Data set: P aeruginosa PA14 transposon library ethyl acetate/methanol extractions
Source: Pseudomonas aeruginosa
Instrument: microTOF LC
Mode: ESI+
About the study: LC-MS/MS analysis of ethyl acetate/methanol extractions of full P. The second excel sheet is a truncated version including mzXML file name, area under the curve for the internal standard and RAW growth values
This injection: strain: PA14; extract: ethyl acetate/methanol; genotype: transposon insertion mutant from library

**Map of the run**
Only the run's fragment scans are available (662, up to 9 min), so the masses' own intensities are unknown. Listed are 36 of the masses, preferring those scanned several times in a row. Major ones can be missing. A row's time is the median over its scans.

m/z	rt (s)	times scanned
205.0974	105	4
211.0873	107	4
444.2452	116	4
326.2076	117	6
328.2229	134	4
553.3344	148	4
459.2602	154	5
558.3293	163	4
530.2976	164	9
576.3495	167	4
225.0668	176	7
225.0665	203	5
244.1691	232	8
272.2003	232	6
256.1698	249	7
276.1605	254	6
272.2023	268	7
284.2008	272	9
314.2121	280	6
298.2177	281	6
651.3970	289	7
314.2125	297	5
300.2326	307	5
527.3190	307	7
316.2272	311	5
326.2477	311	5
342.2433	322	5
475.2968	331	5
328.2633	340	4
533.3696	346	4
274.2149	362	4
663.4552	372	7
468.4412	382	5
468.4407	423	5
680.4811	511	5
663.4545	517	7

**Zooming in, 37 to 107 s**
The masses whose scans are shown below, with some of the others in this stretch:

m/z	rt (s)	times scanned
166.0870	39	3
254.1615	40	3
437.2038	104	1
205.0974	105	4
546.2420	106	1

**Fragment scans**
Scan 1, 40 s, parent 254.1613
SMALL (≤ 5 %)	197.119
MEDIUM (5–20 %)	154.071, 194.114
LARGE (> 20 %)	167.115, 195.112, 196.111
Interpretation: C11H20N5O2+; most likely C11H19N5O2 as [M+H]+. No structure assigned. A better scan would help confirm this.
Peaks:
154.071 C5H8N5O+ loss of C6H12O
195.112 C10H15N2O2+ loss of CH5N3
Structure candidates for C11H19N5O2 [M+H]+, most likely first:
Verpacamide A, NC(N)=NCCCC1NC(=O)C2CCCN2C1=O 0.34
something else 0.66

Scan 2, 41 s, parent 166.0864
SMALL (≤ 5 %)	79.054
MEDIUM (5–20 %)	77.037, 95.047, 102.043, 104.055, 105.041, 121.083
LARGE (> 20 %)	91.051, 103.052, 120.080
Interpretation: Tentatively Phenylalanine, NC(Cc1ccccc1)C(=O)O (C9H11NO2, [M+H]+). Some main peaks are unassigned, so the spectrum may be mixed.

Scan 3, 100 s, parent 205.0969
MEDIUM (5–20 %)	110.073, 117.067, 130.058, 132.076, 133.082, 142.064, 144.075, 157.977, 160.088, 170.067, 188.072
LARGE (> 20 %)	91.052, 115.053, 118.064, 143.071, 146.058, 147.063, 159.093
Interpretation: Tentatively Tryptophan, NC(Cc1c[nH]c2ccccc12)C(=O)O (C11H12N2O2, [M+H]+). Some main peaks are unassigned, so the spectrum may be mixed.

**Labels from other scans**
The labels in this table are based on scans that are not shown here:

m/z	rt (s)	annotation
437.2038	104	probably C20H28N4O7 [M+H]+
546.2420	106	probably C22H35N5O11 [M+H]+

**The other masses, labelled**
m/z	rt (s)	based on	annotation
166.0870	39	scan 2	tentatively Phenylalanine, C9H11NO2 [M+H]+ (the spectrum may be mixed)
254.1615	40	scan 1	probably C11H19N5O2 [M+H]+
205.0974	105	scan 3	tentatively Tryptophan, C11H12N2O2 [M+H]+ (the spectrum may be mixed)